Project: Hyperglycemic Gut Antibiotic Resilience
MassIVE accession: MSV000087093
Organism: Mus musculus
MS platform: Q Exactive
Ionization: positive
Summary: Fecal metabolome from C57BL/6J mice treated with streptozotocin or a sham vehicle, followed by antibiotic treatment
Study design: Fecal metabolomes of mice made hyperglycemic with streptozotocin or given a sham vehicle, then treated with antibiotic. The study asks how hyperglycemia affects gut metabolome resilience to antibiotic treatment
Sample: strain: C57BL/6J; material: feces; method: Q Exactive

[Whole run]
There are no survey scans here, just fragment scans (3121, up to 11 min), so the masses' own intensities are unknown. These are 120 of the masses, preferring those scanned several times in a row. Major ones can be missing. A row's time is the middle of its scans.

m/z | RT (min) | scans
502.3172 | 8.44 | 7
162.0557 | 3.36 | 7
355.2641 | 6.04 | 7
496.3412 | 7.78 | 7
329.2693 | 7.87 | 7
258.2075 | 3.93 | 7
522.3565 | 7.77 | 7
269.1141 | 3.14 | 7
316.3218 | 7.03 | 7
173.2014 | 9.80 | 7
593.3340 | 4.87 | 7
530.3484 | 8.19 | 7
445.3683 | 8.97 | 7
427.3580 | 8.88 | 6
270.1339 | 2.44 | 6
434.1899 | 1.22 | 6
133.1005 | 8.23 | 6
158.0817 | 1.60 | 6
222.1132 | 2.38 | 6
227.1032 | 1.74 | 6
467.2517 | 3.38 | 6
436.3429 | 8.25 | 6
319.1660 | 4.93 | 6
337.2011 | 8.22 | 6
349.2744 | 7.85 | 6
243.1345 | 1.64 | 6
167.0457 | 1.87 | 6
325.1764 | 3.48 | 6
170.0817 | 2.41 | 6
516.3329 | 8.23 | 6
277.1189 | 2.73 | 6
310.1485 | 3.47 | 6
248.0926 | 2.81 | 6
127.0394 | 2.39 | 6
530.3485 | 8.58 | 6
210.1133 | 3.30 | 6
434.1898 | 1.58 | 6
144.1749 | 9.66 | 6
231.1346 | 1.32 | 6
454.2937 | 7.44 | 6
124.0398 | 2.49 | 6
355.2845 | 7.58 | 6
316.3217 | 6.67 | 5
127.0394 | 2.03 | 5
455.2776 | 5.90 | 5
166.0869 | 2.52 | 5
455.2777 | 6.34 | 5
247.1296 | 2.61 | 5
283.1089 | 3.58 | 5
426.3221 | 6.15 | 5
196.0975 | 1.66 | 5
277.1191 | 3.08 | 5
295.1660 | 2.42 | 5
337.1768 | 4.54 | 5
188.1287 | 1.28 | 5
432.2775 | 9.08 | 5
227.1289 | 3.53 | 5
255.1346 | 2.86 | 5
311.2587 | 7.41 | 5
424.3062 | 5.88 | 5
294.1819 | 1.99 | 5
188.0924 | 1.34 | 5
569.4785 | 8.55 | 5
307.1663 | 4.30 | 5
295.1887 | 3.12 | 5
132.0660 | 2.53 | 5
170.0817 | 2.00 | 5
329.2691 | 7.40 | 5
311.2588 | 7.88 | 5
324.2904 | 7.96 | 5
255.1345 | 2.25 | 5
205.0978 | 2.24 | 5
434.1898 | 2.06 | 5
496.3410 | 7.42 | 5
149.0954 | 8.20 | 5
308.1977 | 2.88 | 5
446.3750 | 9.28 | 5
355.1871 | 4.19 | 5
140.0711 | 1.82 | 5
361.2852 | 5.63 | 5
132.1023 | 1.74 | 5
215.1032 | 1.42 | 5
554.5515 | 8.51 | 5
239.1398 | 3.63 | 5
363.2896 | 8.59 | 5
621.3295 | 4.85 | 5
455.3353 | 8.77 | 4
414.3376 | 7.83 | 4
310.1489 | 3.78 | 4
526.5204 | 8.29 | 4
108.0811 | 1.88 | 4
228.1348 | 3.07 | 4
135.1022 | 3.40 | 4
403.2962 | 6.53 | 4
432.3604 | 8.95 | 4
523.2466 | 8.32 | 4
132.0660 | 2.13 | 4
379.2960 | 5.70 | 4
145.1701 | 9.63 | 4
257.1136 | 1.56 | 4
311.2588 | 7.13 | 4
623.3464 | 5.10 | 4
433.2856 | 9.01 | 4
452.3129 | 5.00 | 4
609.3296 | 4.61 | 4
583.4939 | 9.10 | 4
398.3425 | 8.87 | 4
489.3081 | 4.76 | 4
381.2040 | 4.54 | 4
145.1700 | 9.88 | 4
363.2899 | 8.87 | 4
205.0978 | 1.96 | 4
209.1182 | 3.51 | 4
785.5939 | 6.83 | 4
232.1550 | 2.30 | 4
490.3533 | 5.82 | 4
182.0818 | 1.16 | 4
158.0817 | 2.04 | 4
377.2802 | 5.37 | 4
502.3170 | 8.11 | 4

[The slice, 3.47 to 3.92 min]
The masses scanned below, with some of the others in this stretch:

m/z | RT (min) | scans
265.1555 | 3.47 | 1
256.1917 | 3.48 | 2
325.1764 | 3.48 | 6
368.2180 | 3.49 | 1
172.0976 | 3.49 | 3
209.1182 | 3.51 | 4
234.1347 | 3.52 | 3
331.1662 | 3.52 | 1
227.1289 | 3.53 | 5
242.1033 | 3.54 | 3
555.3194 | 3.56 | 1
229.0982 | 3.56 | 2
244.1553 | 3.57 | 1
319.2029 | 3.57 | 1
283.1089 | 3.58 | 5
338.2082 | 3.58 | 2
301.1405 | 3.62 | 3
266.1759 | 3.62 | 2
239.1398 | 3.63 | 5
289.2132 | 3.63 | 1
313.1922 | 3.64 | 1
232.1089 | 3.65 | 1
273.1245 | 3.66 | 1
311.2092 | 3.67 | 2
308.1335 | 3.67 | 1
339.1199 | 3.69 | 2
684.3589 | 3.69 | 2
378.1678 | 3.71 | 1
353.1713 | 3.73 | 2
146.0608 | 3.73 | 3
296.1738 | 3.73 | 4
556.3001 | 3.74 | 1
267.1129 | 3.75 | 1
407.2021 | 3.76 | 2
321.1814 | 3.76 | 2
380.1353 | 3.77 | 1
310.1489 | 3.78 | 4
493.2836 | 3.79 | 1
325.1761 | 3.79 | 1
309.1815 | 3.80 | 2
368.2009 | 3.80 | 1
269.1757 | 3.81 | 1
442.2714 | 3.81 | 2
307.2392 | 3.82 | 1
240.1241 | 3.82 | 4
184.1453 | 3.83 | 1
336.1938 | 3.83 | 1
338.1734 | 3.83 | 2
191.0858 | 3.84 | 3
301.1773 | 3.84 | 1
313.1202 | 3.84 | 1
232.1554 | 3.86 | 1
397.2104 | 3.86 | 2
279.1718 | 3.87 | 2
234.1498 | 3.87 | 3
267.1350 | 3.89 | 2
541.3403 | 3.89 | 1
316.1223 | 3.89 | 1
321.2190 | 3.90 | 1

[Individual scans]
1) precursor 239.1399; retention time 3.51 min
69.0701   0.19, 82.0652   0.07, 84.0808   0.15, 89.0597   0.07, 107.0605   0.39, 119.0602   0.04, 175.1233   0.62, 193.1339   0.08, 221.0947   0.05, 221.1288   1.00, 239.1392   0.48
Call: Ion C12H19N2O3+, likely [M+H]+ of C12H18N2O3; structure open.
Assigned peaks: 69.0701 = C5H9+ (loss of C7H10N2O3) | 82.0652 = C5H8N+ (loss of C7H11NO3) | 84.0808 = C5H10N+ (loss of C7H9NO3) | 107.0605 = C6H7N2+ (loss of C6H12O3) | 119.0602 = C7H7N2+ (loss of C5H12O3) | 175.1233 = C11H15N2+ (loss of CH2O2 + H2O) | 193.1339 = C11H17N2O+ (loss of CH2O2) | 221.1288 = C12H17N2O2+ (loss of H2O) | 239.1392 = C12H19N2O3+ (precursor)

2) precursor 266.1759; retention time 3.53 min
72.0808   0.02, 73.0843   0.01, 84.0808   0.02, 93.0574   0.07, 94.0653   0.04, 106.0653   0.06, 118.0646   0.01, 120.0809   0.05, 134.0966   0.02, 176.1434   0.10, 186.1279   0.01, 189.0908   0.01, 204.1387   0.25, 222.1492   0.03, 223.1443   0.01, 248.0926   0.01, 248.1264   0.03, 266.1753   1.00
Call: Best ion formula, uncertain: C15H24NO3+.
Assigned peaks: 72.0808 = C4H10N+ (loss of C11H14O3) | 84.0808 = C5H10N+ (loss of C10H14O3) | 93.0574 = C6H7N+• | 94.0653 = C6H8N+ (loss of C9H16O3) | 106.0653 = C7H8N+ (loss of C8H16O3) | 118.0646 = C8H8N+ (loss of C7H16O3) | 120.0809 = C8H10N+ (loss of C7H14O3) | 134.0966 = C9H12N+ (loss of C6H12O3) | 176.1434 = C12H18N+ (loss of C3H6O3) | 186.1279 = C13H16N+ | 189.0908 = C12H13O2+ | 204.1387 = C13H18NO+ (loss of C2H6O2) | 222.1492 = C13H20NO2+ (loss of C2H4O) | 266.1753 = C15H24NO3+ (precursor)

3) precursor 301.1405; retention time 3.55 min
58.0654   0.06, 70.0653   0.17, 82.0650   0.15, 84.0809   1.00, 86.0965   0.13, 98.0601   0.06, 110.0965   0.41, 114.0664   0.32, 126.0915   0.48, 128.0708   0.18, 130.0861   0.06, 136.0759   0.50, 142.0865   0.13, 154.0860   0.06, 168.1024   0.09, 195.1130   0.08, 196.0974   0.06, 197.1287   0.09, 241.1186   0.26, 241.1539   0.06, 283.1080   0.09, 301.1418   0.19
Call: Ion formula C13H21N2O6+; adduct and structure open. This ion alone may not settle the call.
Assigned peaks: 58.0654 = C3H8N+ | 70.0653 = C4H8N+ | 82.0650 = C5H8N+ | 84.0809 = C5H10N+ | 86.0965 = C5H12N+ | 98.0601 = C5H8NO+ | 110.0965 = C7H12N+ (loss of C6H9NO6) | 126.0915 = C7H12NO+ (loss of C6H9NO5) | 128.0708 = C6H10NO2+ (loss of C7H11NO4) | 130.0861 = C6H12NO2+ (loss of C7H9NO4) | 136.0759 = C8H10NO+ (loss of C5H11NO5) | 142.0865 = C7H12NO2+ (loss of C6H9NO4) | 154.0860 = C8H12NO2+ (loss of C5H9NO4) | 168.1024 = C9H14NO2+ (loss of C4H7NO4) | 195.1130 = C10H15N2O2+ (loss of C3H6O4) | 196.0974 = C10H14NO3+ (loss of C3H7NO3) | 197.1287 = C10H17N2O2+ (loss of C3H4O4) | 241.1186 = C11H17N2O4+ (loss of C2H4O2) | 301.1418 = C13H21N2O6+ (precursor)

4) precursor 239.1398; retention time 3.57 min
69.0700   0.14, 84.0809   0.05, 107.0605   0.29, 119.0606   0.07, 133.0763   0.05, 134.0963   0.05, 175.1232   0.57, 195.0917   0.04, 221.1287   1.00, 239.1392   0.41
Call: Ion C12H19N2O3+, likely [M+H]+ of C12H18N2O3; structure open.
Assigned peaks: 69.0700 = C5H9+ (loss of C7H10N2O3) | 84.0809 = C5H10N+ (loss of C7H9NO3) | 107.0605 = C6H7N2+ (loss of C6H12O3) | 119.0606 = C7H7N2+ (loss of C5H12O3) | 133.0763 = C8H9N2+ (loss of C4H10O3) | 134.0963 = C9H12N+ (loss of C3H7NO3) | 175.1232 = C11H15N2+ (loss of CH2O2 + H2O) | 221.1287 = C12H17N2O2+ (loss of H2O) | 239.1392 = C12H19N2O3+ (precursor)

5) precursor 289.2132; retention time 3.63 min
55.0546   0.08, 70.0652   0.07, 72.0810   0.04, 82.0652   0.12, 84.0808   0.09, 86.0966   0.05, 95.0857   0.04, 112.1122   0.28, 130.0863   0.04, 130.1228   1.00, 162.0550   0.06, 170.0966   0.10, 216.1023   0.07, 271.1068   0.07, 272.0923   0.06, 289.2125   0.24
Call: Ion C14H29N2O4+, likely [M+H]+ of C14H28N2O4; structure open.
Assigned peaks: 55.0546 = C4H7+ | 70.0652 = C4H8N+ | 72.0810 = C4H10N+ | 82.0652 = C5H8N+ | 84.0808 = C5H10N+ | 86.0966 = C5H12N+ | 95.0857 = C7H11+ (loss of C7H18N2O4) | 112.1122 = C7H14N+ (loss of C7H15NO4) | 130.0863 = C6H12NO2+ (loss of C8H17NO2) | 130.1228 = C7H16NO+ (loss of C7H13NO3) | 289.2125 = C14H29N2O4+ (precursor)

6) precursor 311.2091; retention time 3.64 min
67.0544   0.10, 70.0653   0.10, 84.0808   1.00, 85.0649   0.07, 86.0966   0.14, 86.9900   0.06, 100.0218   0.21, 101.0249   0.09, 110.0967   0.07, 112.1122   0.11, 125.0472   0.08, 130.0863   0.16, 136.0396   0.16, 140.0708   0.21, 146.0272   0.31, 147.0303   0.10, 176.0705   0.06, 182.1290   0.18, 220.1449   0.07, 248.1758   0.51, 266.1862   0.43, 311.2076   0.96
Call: Low-mass fragments fit 140.0708 C7H10NO2+, 130.0863 C6H12NO2+, 112.1122 C7H14N+, 110.0967 C7H12N+, 86.0966 C5H12N+, 85.0649 C5H9O+, 84.0808 C5H10N+, 70.0653 C4H8N+, 67.0544 C5H7+. Often a marker: 84.0808 (lysine or pipecolate immonium); isomers are possible. No formula scored well. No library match.

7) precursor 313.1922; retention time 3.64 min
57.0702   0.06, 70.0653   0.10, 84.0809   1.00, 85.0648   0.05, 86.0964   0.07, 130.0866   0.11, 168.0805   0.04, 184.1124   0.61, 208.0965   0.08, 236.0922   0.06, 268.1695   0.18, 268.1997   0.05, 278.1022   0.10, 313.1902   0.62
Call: Precursor loses CH3NO to 268.1695. Low-mass fragments fit 130.0866 C6H12NO2+, 86.0964 C5H12N+, 85.0648 C5H9O+, 84.0809 C5H10N+, 70.0653 C4H8N+, 57.0702 C4H9+. Often a marker: 84.0809 (lysine or pipecolate immonium); isomers are possible. Formula candidates: C19H25N2O2+, score 0.36. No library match.

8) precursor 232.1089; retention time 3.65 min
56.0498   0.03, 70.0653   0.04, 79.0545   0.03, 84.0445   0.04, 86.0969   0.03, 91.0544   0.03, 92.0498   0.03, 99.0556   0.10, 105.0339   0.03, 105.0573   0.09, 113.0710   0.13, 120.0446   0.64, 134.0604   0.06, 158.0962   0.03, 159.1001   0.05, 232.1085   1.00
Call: Ion formula C12H14N3O2+; adduct and structure open. This scan alone may not settle the call.
Assigned peaks: 56.0498 = C3H6N+ (loss of C9H8N2O2) | 70.0653 = C4H8N+ (loss of C8H6N2O2) | 79.0545 = C6H7+ (loss of C6H7N3O2) | 84.0445 = C4H6NO+ (loss of C8H8N2O) | 91.0544 = C7H7+ (loss of C5H7N3O2) | 92.0498 = C6H6N+ (loss of C6H8N2O2) | 99.0556 = C4H7N2O+ (loss of C8H7NO) | 105.0339 = C7H5O+ (loss of C5H9N3O) | 105.0573 = C7H7N+• | 113.0710 = C5H9N2O+ (loss of C7H5NO) | 120.0446 = C7H6NO+ (loss of C5H8N2O) | 134.0604 = C8H8NO+ (loss of C4H6N2O) | 158.0962 = C11H12N+ (loss of CH2N2O2) | 232.1085 = C12H14N3O2+ (precursor)

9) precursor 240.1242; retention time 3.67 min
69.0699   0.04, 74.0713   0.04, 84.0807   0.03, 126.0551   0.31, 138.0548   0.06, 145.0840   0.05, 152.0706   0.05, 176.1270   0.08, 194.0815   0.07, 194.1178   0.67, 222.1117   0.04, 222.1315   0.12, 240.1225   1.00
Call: Ion C12H18NO4+, likely [M+H]+ of C12H17NO4; structure open.
Candidates for C12H17NO4 [M+H]+, with the chance of each: Cc1c(O)c(=O)ccn1C(CC(C)C)C(=O)O (14%) | Cc1cc(O)cc(=O)n1C(CC(C)C)C(=O)O (10%) | CCC(C)C(C(=O)O)n1ccc(=O)c(O)c1C (4%) | none of these (72%)
Assigned peaks: 69.0699 = C5H9+ (loss of C7H9NO4) | 84.0807 = C5H10N+ (loss of C7H8O4) | 126.0551 = C6H8NO2+ (loss of C6H10O2) | 138.0548 = C7H8NO2+ (loss of C5H10O2) | 152.0706 = C8H10NO2+ (loss of C4H8O2) | 194.0815 = C10H12NO3+ (loss of C2H6O) | 194.1178 = C11H16NO2+ (loss of CH2O2) | 240.1225 = C12H18NO4+ (precursor)

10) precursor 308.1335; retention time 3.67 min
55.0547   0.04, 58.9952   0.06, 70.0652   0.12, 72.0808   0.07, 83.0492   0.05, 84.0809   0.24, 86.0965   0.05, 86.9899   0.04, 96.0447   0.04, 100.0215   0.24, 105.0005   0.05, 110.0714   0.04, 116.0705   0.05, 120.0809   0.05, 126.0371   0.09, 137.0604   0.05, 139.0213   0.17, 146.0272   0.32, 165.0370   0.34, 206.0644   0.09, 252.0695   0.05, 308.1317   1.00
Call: Precursor loses C4H8 to 252.0695. Low-mass fragments fit 137.0604 C8H9O2+, 120.0809 C8H10N+, 116.0705 C5H10NO2+, 110.0714 C5H8N3+, 96.0447 C5H6NO+, 86.0965 C5H12N+, 84.0809 C5H10N+, 83.0492 C5H7O+, 72.0808 C4H10N+, 70.0652 C4H8N+, 55.0547 C4H7+. Often a marker: 120.0809 (phenylalanine immonium), 86.0965 (leucine or isoleucine immonium), 84.0809 (lysine or pipecolate immonium); isomers are possible. No formula scored well. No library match.

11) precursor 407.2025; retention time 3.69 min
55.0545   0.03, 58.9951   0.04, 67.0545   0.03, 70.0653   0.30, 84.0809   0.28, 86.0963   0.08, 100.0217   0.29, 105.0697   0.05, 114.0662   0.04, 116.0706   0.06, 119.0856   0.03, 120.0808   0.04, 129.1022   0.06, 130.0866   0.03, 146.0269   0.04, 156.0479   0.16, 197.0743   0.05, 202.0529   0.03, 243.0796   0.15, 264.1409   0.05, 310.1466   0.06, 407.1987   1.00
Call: Low-mass fragments fit 130.0866 C6H12NO2+, 129.1022 C6H13N2O+, 120.0808 C8H10N+, 119.0856 C9H11+, 116.0706 C5H10NO2+, 114.0662 C4H8N3O+, 105.0697 C8H9+, 86.0963 C5H12N+, 84.0809 C5H10N+, 70.0653 C4H8N+, 67.0545 C5H7+, 55.0545 C4H7+. Often a marker: 86.0963 (leucine or isoleucine immonium), 84.0809 (lysine or pipecolate immonium), 70.0653 (proline immonium); isomers are possible. No formula scored well. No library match.

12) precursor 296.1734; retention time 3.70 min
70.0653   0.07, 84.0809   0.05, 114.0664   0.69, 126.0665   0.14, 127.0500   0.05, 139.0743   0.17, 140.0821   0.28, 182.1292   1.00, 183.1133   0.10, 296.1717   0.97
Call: Low-mass fragments fit 140.0821 C6H10N3O+, 126.0665 C5H8N3O+, 114.0664 C4H8N3O+, 70.0653 C4H8N+. No formula scored well. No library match.

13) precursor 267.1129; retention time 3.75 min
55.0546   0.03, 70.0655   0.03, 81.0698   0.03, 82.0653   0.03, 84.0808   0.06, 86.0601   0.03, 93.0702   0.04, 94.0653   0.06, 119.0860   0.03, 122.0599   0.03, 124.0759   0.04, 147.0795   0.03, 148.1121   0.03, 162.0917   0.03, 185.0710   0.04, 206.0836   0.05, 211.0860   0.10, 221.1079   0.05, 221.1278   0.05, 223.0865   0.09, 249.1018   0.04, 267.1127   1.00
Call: Ion C16H15N2O2+, likely [M+H]+ of C16H14N2O2; structure open.
Candidates for C16H14N2O2 [M+H]+, with the chance of each: Miroprofen, CC(C(=O)O)c1ccc(-c2cn3ccccc3n2)cc1 (26%) | none of these (74%)
Assigned peaks: 55.0546 = C4H7+ | 70.0655 = C4H8N+ (loss of C12H7NO2) | 81.0698 = C6H9+ (loss of C10H6N2O2) | 82.0653 = C5H8N+ (loss of C11H7NO2) | 86.0601 = C4H8NO+ (loss of C12H7NO) | 93.0702 = C7H9+ (loss of C9H6N2O2) | 94.0653 = C6H8N+ (loss of C10H7NO2) | 119.0860 = C9H11+ (loss of C7H4N2O2) | 122.0599 = C7H8NO+ (loss of C9H7NO) | 124.0759 = C7H10NO+ (loss of C9H5NO) | 162.0917 = C10H12NO+ (loss of C6H3NO) | 185.0710 = C11H9N2O+ (loss of C5H6O) | 206.0836 = C14H10N2+• | 211.0860 = C13H11N2O+ (loss of C3H4O) | 221.1079 = C15H13N2+ (loss of CH2O2) | 223.0865 = C14H11N2O+ (loss of C2H4O) | 249.1018 = C16H13N2O+ (loss of H2O) | 267.1127 = C16H15N2O2+ (precursor)

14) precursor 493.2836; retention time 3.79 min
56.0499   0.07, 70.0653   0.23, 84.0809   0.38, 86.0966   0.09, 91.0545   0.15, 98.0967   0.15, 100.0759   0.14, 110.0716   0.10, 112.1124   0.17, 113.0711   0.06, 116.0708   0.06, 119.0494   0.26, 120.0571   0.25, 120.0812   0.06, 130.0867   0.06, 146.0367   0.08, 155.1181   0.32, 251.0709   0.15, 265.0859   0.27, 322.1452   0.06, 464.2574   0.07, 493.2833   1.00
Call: Ion C28H37N4O4+, likely [M+H]+ of C28H36N4O4; structure open.
Candidates for C28H36N4O4 [M+H]+, with the chance of each: O=C1C2c3cc(ccc3OC2c2ccc(O)cc2)C2CC(O)=NCCCN1CCCCNCCCN2 (24%) | O=C1CC2NCCCNCCCCN(CCCN1)C(=O)C=Cc1ccc(O)c(c1)Oc1ccc2cc1 (20%) | O=C1CC2NCCCNCCCCN(CCCN1)C(=O)C1c3c(cccc32)OC1c1ccc(O)cc1 (6%) | O=C1CC2NCCCCNCCCN(CCCN1)C(=O)C1c3cc2ccc3OC1c1ccc(O)cc1 (3%) | none of these (47%)
Assigned peaks: 56.0499 = C3H6N+ | 70.0653 = C4H8N+ | 84.0809 = C5H10N+ | 86.0966 = C5H12N+ | 91.0545 = C7H7+ | 98.0967 = C6H12N+ | 100.0759 = C5H10NO+ | 110.0716 = C5H8N3+ | 112.1124 = C7H14N+ | 113.0711 = C5H9N2O+ | 116.0708 = C5H10NO2+ | 119.0494 = C8H7O+ | 120.0571 = C8H8O+• | 120.0812 = C8H10N+ | 130.0867 = C6H12NO2+ | 146.0367 = C9H6O2+• | 155.1181 = C8H15N2O+ | 251.0709 = C16H11O3+ | 265.0859 = C17H13O3+ | 322.1452 = C20H20NO3+ (loss of C8H17N3O) | 493.2833 = C28H37N4O4+ (precursor)

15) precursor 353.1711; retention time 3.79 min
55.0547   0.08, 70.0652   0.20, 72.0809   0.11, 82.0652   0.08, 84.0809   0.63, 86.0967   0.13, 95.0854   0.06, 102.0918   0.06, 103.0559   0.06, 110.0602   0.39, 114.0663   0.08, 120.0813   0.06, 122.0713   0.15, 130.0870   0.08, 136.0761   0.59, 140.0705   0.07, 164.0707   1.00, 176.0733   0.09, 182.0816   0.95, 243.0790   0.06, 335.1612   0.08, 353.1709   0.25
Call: Best ion formula, uncertain: C17H25N2O6+. This scan alone may not settle the call.
Assigned peaks: 55.0547 = C4H7+ | 70.0652 = C4H8N+ | 72.0809 = C4H10N+ | 82.0652 = C5H8N+ | 84.0809 = C5H10N+ | 86.0967 = C5H12N+ | 95.0854 = C7H11+ | 102.0918 = C5H12NO+ | 110.0602 = C6H8NO+ | 120.0813 = C8H10N+ | 130.0870 = C6H12NO2+ | 136.0761 = C8H10NO+ | 140.0705 = C7H10NO2+ | 164.0707 = C9H10NO2+ (loss of C8H15NO4) | 182.0816 = C9H12NO3+ (loss of C8H13NO3) | 335.1612 = C17H23N2O5+ (loss of H2O) | 353.1709 = C17H25N2O6+ (precursor)

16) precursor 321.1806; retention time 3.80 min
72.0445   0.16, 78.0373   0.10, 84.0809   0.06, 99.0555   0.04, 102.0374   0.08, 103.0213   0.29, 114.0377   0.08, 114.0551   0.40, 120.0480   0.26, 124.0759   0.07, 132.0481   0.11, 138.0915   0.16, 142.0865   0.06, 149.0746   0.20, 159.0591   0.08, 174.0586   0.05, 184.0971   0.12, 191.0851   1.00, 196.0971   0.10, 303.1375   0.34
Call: Low-mass fragments fit 142.0865 C7H12NO2+, 138.0915 C8H12NO+, 124.0759 C7H10NO+, 114.0551 C5H8NO2+, 84.0809 C5H10N+, 72.0445 C3H6NO+. No formula scored well. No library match.

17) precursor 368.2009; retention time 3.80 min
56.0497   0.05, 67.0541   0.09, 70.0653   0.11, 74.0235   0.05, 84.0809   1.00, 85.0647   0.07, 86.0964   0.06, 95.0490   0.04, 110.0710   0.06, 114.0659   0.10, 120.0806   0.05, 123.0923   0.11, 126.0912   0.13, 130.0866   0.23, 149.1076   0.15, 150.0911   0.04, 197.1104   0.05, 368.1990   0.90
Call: Formula candidates: C18H30N3O3S+, score 0.63. Top candidate: [M+H]+ of C18H29N3O3S. Assuming C18H30N3O3S+: peaks explained: 197.1104 C10H17N2S+, 150.0911 C9H12NO+, 149.1076 C9H13N2+, 130.0866 C6H12NO2+, 126.0912 C7H12NO+, 123.0923 C7H11N2+, 120.0806 C8H10N+, 114.0659 C4H8N3O+, 110.0710 C5H8N3+, 95.0490 C6H7O+, 86.0964 C5H12N+, 85.0647 C5H9O+, 84.0809 C5H10N+, 74.0235 C2H4NO2+, 70.0653 C4H8N+, 67.0541 C5H7+, 56.0497 C3H6N+. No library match.

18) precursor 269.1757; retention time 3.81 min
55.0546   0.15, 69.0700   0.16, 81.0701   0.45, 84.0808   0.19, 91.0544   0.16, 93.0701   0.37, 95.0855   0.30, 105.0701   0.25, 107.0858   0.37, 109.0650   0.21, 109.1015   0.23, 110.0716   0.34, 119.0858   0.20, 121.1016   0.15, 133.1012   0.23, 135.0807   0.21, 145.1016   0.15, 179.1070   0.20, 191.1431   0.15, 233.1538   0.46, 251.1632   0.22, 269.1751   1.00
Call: Precursor loses 2 H2O to 233.1538. Low-mass fragments fit 135.0807 C9H11O+, 133.1012 C10H13+, 121.1016 C9H13+, 119.0858 C9H11+, 110.0716 C5H8N3+, 109.1015 C8H13+, 109.0650 C7H9O+, 107.0858 C8H11+, 105.0701 C8H9+, 95.0855 C7H11+, 93.0701 C7H9+, 91.0544 C7H7+, 84.0808 C5H10N+, 81.0701 C6H9+, 69.0700 C5H9+, 55.0546 C4H7+. Often a marker: 110.0716 (histidine immonium), 91.0544 (benzyl or tropylium), 84.0808 (lysine or pipecolate immonium); isomers are possible. No formula scored well. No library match.

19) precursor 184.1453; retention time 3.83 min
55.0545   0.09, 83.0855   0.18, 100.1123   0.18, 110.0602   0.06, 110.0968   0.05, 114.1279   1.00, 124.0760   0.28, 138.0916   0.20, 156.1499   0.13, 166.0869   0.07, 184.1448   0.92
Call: Ion C9H18N3O+, likely [M+H]+ of C9H17N3O; structure open.
Candidates for C9H17N3O [M+H]+, with the chance of each: CCCCCC1C(=O)N=C(N)N1C (in silico) (16%) | none of these (84%)
Assigned peaks: 55.0545 = C4H7+ (loss of C5H11N3O) | 83.0855 = C6H11+ (loss of C3H7N3O) | 100.1123 = C6H14N+ (loss of C3H4N2O) | 110.0602 = C6H8NO+ (loss of C3H10N2) | 110.0968 = C7H12N+ (loss of C2H6N2O) | 114.1279 = C7H16N+ (loss of C2H2N2O) | 124.0760 = C7H10NO+ (loss of C2H8N2) | 138.0916 = C8H12NO+ (loss of CH6N2) | 156.1499 = C8H18N3+ (loss of CO) | 184.1448 = C9H18N3O+ (precursor)

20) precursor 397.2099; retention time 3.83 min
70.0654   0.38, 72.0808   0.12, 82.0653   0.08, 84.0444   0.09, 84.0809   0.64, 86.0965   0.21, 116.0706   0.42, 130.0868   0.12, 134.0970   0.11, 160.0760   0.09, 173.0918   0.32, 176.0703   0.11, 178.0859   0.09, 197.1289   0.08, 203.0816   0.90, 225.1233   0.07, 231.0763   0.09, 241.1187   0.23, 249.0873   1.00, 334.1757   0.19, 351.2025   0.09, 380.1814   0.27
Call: Ion C18H29N4O6+, likely [M+H]+ of C18H28N4O6; structure open. This scan alone may not settle the call.
Candidates for C18H28N4O6 [M+H]+, with the chance of each: CCC(C)C(NC(=O)C1CCC(=O)N1)C(=O)NCC(=O)N1CCCC1C(=O)O (in silico) (15%) | CC(C)CC(NC(=O)C1CCC(=O)N1)C(=O)NCC(=O)N1CCCC1C(=O)O (4%) | none of these (81%)
Assigned peaks: 70.0654 = C4H8N+ | 72.0808 = C4H10N+ | 82.0653 = C5H8N+ | 84.0444 = C4H6NO+ | 84.0809 = C5H10N+ | 86.0965 = C5H12N+ | 116.0706 = C5H10NO2+ | 130.0868 = C6H12NO2+ | 134.0970 = C9H12N+ | 160.0760 = C10H10NO+ | 173.0918 = C7H13N2O3+ | 176.0703 = C10H10NO2+ | 178.0859 = C10H12NO2+ | 197.1289 = C10H17N2O2+ | 203.0816 = C11H11N2O2+ (loss of C7H18N2O4) | 225.1233 = C11H17N2O3+ (loss of C7H12N2O3) | 241.1187 = C11H17N2O4+ (loss of C7H12N2O2) | 249.0873 = C12H13N2O4+ (loss of C6H16N2O2) | 334.1757 = C17H24N3O4+ (loss of CH5NO2) | 351.2025 = C17H27N4O4+ (loss of CH2O2) | 380.1814 = C18H26N3O6+ (loss of NH3)

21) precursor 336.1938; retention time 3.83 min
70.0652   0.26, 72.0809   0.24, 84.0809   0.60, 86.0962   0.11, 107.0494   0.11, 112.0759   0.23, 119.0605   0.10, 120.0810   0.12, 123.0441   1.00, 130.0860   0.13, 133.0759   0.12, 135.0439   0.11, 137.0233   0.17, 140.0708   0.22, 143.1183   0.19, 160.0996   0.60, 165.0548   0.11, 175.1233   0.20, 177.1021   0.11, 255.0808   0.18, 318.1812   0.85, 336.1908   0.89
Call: Ion C17H26N3O4+, likely [M+H]+ of C17H25N3O4; structure open. This scan alone may not settle the call.
Candidates for C17H25N3O4 [M+H]+, with the chance of each: Ala-Val-Phe, CC(N)C(=O)NC(C(=O)NC(Cc1ccccc1)C(=O)O)C(C)C (22%) | Gly-Leu-Phe, CC(C)CC(NC(=O)CN)C(=O)NC(Cc1ccccc1)C(=O)O (3%) | Val-Ala-Phe, CC(NC(=O)C(N)C(C)C)C(=O)NC(Cc1ccccc1)C(=O)O (3%) | none of these (72%)
Assigned peaks: 70.0652 = C4H8N+ | 72.0809 = C4H10N+ | 84.0809 = C5H10N+ | 86.0962 = C5H12N+ | 107.0494 = C7H7O+ | 112.0759 = C6H10NO+ | 119.0605 = C7H7N2+ | 120.0810 = C8H10N+ | 123.0441 = C7H7O2+ | 130.0860 = C6H12NO2+ | 133.0759 = C8H9N2+ | 135.0439 = C8H7O2+ | 137.0233 = C7H5O3+ (loss of C10H21N3O) | 140.0708 = C7H10NO2+ (loss of C10H16N2O2) | 143.1183 = C7H15N2O+ (loss of C10H11NO3) | 160.0996 = C10H12N2+• | 165.0548 = C9H9O3+ (loss of C8H17N3O) | 175.1233 = C11H15N2+ (loss of C6H11NO4) | 177.1021 = C10H13N2O+ (loss of C7H13NO3) | 318.1812 = C17H24N3O3+ (loss of H2O) | 336.1908 = C17H26N3O4+ (precursor)

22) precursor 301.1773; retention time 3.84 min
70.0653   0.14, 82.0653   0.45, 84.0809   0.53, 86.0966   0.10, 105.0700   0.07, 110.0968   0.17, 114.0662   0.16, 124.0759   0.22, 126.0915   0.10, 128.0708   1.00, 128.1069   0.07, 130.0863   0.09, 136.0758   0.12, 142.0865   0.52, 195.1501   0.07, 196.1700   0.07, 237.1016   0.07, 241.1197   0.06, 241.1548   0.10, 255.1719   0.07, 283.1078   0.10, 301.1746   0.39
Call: Ion C14H25N2O5+, likely [M+H]+ of C14H24N2O5; structure open.
Assigned peaks: 70.0653 = C4H8N+ | 82.0653 = C5H8N+ | 84.0809 = C5H10N+ | 86.0966 = C5H12N+ | 105.0700 = C8H9+ (loss of C6H16N2O5) | 110.0968 = C7H12N+ (loss of C7H13NO5) | 124.0759 = C7H10NO+ (loss of C7H15NO4) | 126.0915 = C7H12NO+ (loss of C7H13NO4) | 128.0708 = C6H10NO2+ (loss of C8H15NO3) | 128.1069 = C7H14NO+ (loss of C7H11NO4) | 130.0863 = C6H12NO2+ (loss of C8H13NO3) | 136.0758 = C8H10NO+ (loss of C6H15NO4) | 142.0865 = C7H12NO2+ (loss of C7H13NO3) | 195.1501 = C11H19N2O+ (loss of C3H6O4) | 196.1700 = C12H22NO+ (loss of C2H3NO4) | 241.1197 = C11H17N2O4+ (loss of C3H8O) | 241.1548 = C12H21N2O3+ (loss of C2H4O2) | 301.1746 = C14H25N2O5+ (precursor)

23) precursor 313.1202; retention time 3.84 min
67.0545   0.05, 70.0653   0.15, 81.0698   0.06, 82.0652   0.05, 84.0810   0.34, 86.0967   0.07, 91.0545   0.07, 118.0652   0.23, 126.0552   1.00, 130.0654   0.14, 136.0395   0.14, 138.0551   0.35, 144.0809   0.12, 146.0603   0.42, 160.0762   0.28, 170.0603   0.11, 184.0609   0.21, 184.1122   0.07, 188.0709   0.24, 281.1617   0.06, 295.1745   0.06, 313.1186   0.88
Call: Ion C17H17N2O4+, likely [M+H]+ of C17H16N2O4; structure open.
Candidates for C17H16N2O4 [M+H]+, with the chance of each: Calipyridone C, Cc1cc(O)cc(=O)n1C(Cc1c[nH]c2ccccc12)C(=O)O (52%) | none of these (48%)
Assigned peaks: 67.0545 = C5H7+ | 70.0653 = C4H8N+ | 81.0698 = C6H9+ | 82.0652 = C5H8N+ | 84.0810 = C5H10N+ | 91.0545 = C7H7+ | 118.0652 = C8H8N+ (loss of C9H9NO4) | 126.0552 = C6H8NO2+ (loss of C11H9NO2) | 130.0654 = C9H8N+ (loss of C8H9NO4) | 136.0395 = C7H6NO2+ (loss of C10H11NO2) | 138.0551 = C7H8NO2+ (loss of C10H9NO2) | 144.0809 = C10H10N+ (loss of C7H7NO4) | 146.0603 = C9H8NO+ (loss of C8H9NO3) | 160.0762 = C10H10NO+ (loss of C7H7NO3) | 170.0603 = C11H8NO+ (loss of C6H9NO3) | 184.0609 = C8H10NO4+ (loss of C9H7N) | 184.1122 = C13H14N+ (loss of C4H3NO4) | 188.0709 = C11H10NO2+ (loss of C6H7NO2) | 313.1186 = C17H17N2O4+ (precursor)

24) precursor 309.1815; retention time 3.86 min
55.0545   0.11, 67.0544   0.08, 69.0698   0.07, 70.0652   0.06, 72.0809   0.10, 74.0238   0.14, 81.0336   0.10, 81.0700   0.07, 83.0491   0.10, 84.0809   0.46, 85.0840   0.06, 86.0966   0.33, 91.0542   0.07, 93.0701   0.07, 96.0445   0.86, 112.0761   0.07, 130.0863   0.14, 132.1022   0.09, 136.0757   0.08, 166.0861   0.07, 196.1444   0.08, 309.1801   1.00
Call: Best ion formula, uncertain: C16H25N2O4+. This scan alone may not settle the call.
Assigned peaks: 55.0545 = C4H7+ | 67.0544 = C5H7+ | 69.0698 = C5H9+ | 70.0652 = C4H8N+ | 72.0809 = C4H10N+ | 74.0238 = C2H4NO2+ | 81.0336 = C5H5O+ | 81.0700 = C6H9+ | 83.0491 = C5H7O+ | 84.0809 = C5H10N+ | 86.0966 = C5H12N+ | 91.0542 = C7H7+ | 93.0701 = C7H9+ | 96.0445 = C5H6NO+ | 112.0761 = C6H10NO+ (loss of C10H15NO3) | 130.0863 = C6H12NO2+ (loss of C10H13NO2) | 132.1022 = C6H14NO2+ (loss of C10H11NO2) | 136.0757 = C8H10NO+ (loss of C8H15NO3) | 166.0861 = C9H12NO2+ (loss of C7H13NO2) | 309.1801 = C16H25N2O4+ (precursor)

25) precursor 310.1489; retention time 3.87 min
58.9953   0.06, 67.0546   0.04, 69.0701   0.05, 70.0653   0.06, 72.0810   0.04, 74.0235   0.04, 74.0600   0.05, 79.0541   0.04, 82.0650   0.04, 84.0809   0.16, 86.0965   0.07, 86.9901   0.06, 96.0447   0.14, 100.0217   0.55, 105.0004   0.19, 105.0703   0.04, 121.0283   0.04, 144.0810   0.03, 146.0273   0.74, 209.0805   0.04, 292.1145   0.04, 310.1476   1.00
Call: Low-mass fragments fit 105.0703 C8H9+, 96.0447 C5H6NO+, 86.0965 C5H12N+, 84.0809 C5H10N+, 82.0650 C5H8N+, 79.0541 C6H7+, 74.0600 C3H8NO+, 74.0235 C2H4NO2+, 72.0810 C4H10N+, 70.0653 C4H8N+, 69.0701 C5H9+, 67.0546 C5H7+. Often a marker: 84.0809 (lysine or pipecolate immonium); isomers are possible. Formula candidates: C16H24NO3S+, score 0.12. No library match.

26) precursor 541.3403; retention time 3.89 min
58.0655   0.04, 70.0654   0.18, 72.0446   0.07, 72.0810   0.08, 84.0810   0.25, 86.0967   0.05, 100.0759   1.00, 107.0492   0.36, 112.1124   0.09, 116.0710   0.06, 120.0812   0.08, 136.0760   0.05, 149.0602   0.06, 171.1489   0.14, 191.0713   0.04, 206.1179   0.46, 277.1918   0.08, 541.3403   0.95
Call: Best ion formula, uncertain: C30H45N4O5+.
Assigned peaks: 58.0655 = C3H8N+ | 70.0654 = C4H8N+ | 72.0446 = C3H6NO+ | 72.0810 = C4H10N+ | 84.0810 = C5H10N+ | 86.0967 = C5H12N+ | 100.0759 = C5H10NO+ | 107.0492 = C7H7O+ | 112.1124 = C7H14N+ | 116.0710 = C5H10NO2+ | 120.0812 = C8H10N+ | 136.0760 = C8H10NO+ | 149.0602 = C9H9O2+ | 171.1489 = C9H19N2O+ | 191.0713 = C11H11O3+ | 206.1179 = C12H16NO2+ | 277.1918 = C16H25N2O2+ | 541.3403 = C30H45N4O5+ (precursor)

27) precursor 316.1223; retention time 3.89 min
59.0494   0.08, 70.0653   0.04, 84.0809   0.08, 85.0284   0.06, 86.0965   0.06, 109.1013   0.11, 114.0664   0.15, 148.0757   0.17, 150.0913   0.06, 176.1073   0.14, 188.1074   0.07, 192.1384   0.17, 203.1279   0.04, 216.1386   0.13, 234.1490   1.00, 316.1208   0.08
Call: Formula candidates: C14H22NO5S+, score 0.82. Top candidate: [M+H]+ of C14H21NO5S. Assuming C14H22NO5S+: fragments: 234.1490 C14H20NO2+, 216.1386 C14H18NO+, 203.1279 C10H19O4+, 192.1384 C12H18NO+, 188.1074 C12H14NO+, 176.1073 C11H14NO+, 150.0913 C9H12NO+, 148.0757 C9H10NO+, 109.1013 C8H13+, 86.0965 C5H12N+, 85.0284 C4H5O2+, 84.0809 C5H10N+, 70.0653 C4H8N+, 59.0494 C3H7O+. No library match.

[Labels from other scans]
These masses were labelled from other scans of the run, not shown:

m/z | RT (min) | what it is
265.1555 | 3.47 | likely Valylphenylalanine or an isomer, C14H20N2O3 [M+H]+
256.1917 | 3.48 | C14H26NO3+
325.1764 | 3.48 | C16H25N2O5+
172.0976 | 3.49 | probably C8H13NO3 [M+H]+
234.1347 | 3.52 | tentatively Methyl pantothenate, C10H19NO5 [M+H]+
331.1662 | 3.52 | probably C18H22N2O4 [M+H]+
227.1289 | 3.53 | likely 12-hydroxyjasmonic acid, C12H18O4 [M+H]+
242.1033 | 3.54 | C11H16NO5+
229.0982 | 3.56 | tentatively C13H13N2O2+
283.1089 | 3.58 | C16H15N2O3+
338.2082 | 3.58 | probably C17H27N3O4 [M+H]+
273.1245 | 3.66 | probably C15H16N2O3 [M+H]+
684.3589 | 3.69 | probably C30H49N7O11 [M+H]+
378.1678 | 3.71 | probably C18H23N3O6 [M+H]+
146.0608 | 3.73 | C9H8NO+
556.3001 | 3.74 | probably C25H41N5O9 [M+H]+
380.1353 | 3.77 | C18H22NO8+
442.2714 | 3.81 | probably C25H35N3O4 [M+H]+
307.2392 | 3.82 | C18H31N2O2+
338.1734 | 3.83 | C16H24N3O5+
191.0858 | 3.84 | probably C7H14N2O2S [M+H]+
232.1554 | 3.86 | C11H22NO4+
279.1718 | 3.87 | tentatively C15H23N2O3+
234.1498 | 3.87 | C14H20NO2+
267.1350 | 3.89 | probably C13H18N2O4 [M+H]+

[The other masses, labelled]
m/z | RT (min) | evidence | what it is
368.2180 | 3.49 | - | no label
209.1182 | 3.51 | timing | probably [M+H-H2O]+ of the molecule that gives 227.1289 (likely 12-hydroxyjasmonic acid)
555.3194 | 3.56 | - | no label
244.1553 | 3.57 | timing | probably [M+NH4]+ of the molecule that gives 227.1289 (likely 12-hydroxyjasmonic acid)
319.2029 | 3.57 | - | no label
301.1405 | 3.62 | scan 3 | probably C13H21N2O6+
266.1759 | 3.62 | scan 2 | tentatively C15H24NO3+
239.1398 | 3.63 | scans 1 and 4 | probably C12H18N2O3 [M+H]+
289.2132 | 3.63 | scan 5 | probably C14H28N2O4 [M+H]+
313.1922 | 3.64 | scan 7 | no label
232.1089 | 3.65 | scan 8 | probably C12H14N3O2+
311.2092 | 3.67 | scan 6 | no label
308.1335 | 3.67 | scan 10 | no label
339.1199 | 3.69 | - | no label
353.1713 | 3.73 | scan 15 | tentatively C17H25N2O6+
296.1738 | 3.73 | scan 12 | no label
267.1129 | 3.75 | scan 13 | probably C16H14N2O2 [M+H]+
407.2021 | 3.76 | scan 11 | no label
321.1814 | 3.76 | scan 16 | no label
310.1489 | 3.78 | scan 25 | no label
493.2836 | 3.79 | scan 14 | probably C28H36N4O4 [M+H]+
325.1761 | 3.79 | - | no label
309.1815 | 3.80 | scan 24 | tentatively C16H25N2O4+
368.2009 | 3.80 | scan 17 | no label
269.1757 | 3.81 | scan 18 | no label
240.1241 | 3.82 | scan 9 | probably C12H17NO4 [M+H]+
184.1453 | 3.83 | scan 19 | probably C9H17N3O [M+H]+
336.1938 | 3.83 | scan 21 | probably C17H25N3O4 [M+H]+
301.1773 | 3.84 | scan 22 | probably C14H24N2O5 [M+H]+
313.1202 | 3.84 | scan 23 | probably C17H16N2O4 [M+H]+
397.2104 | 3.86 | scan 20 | probably C18H28N4O6 [M+H]+
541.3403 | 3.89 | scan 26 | tentatively C30H45N4O5+
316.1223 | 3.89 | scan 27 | no label
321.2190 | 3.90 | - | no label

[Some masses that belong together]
- At 3.53 min, 3 masses probably come from one molecule, likely 12-hydroxyjasmonic acid (C12H18O4): 227.1289 [M+H]+, 244.1553 [M+NH4]+ and 209.1182 [M+H-H2O]+.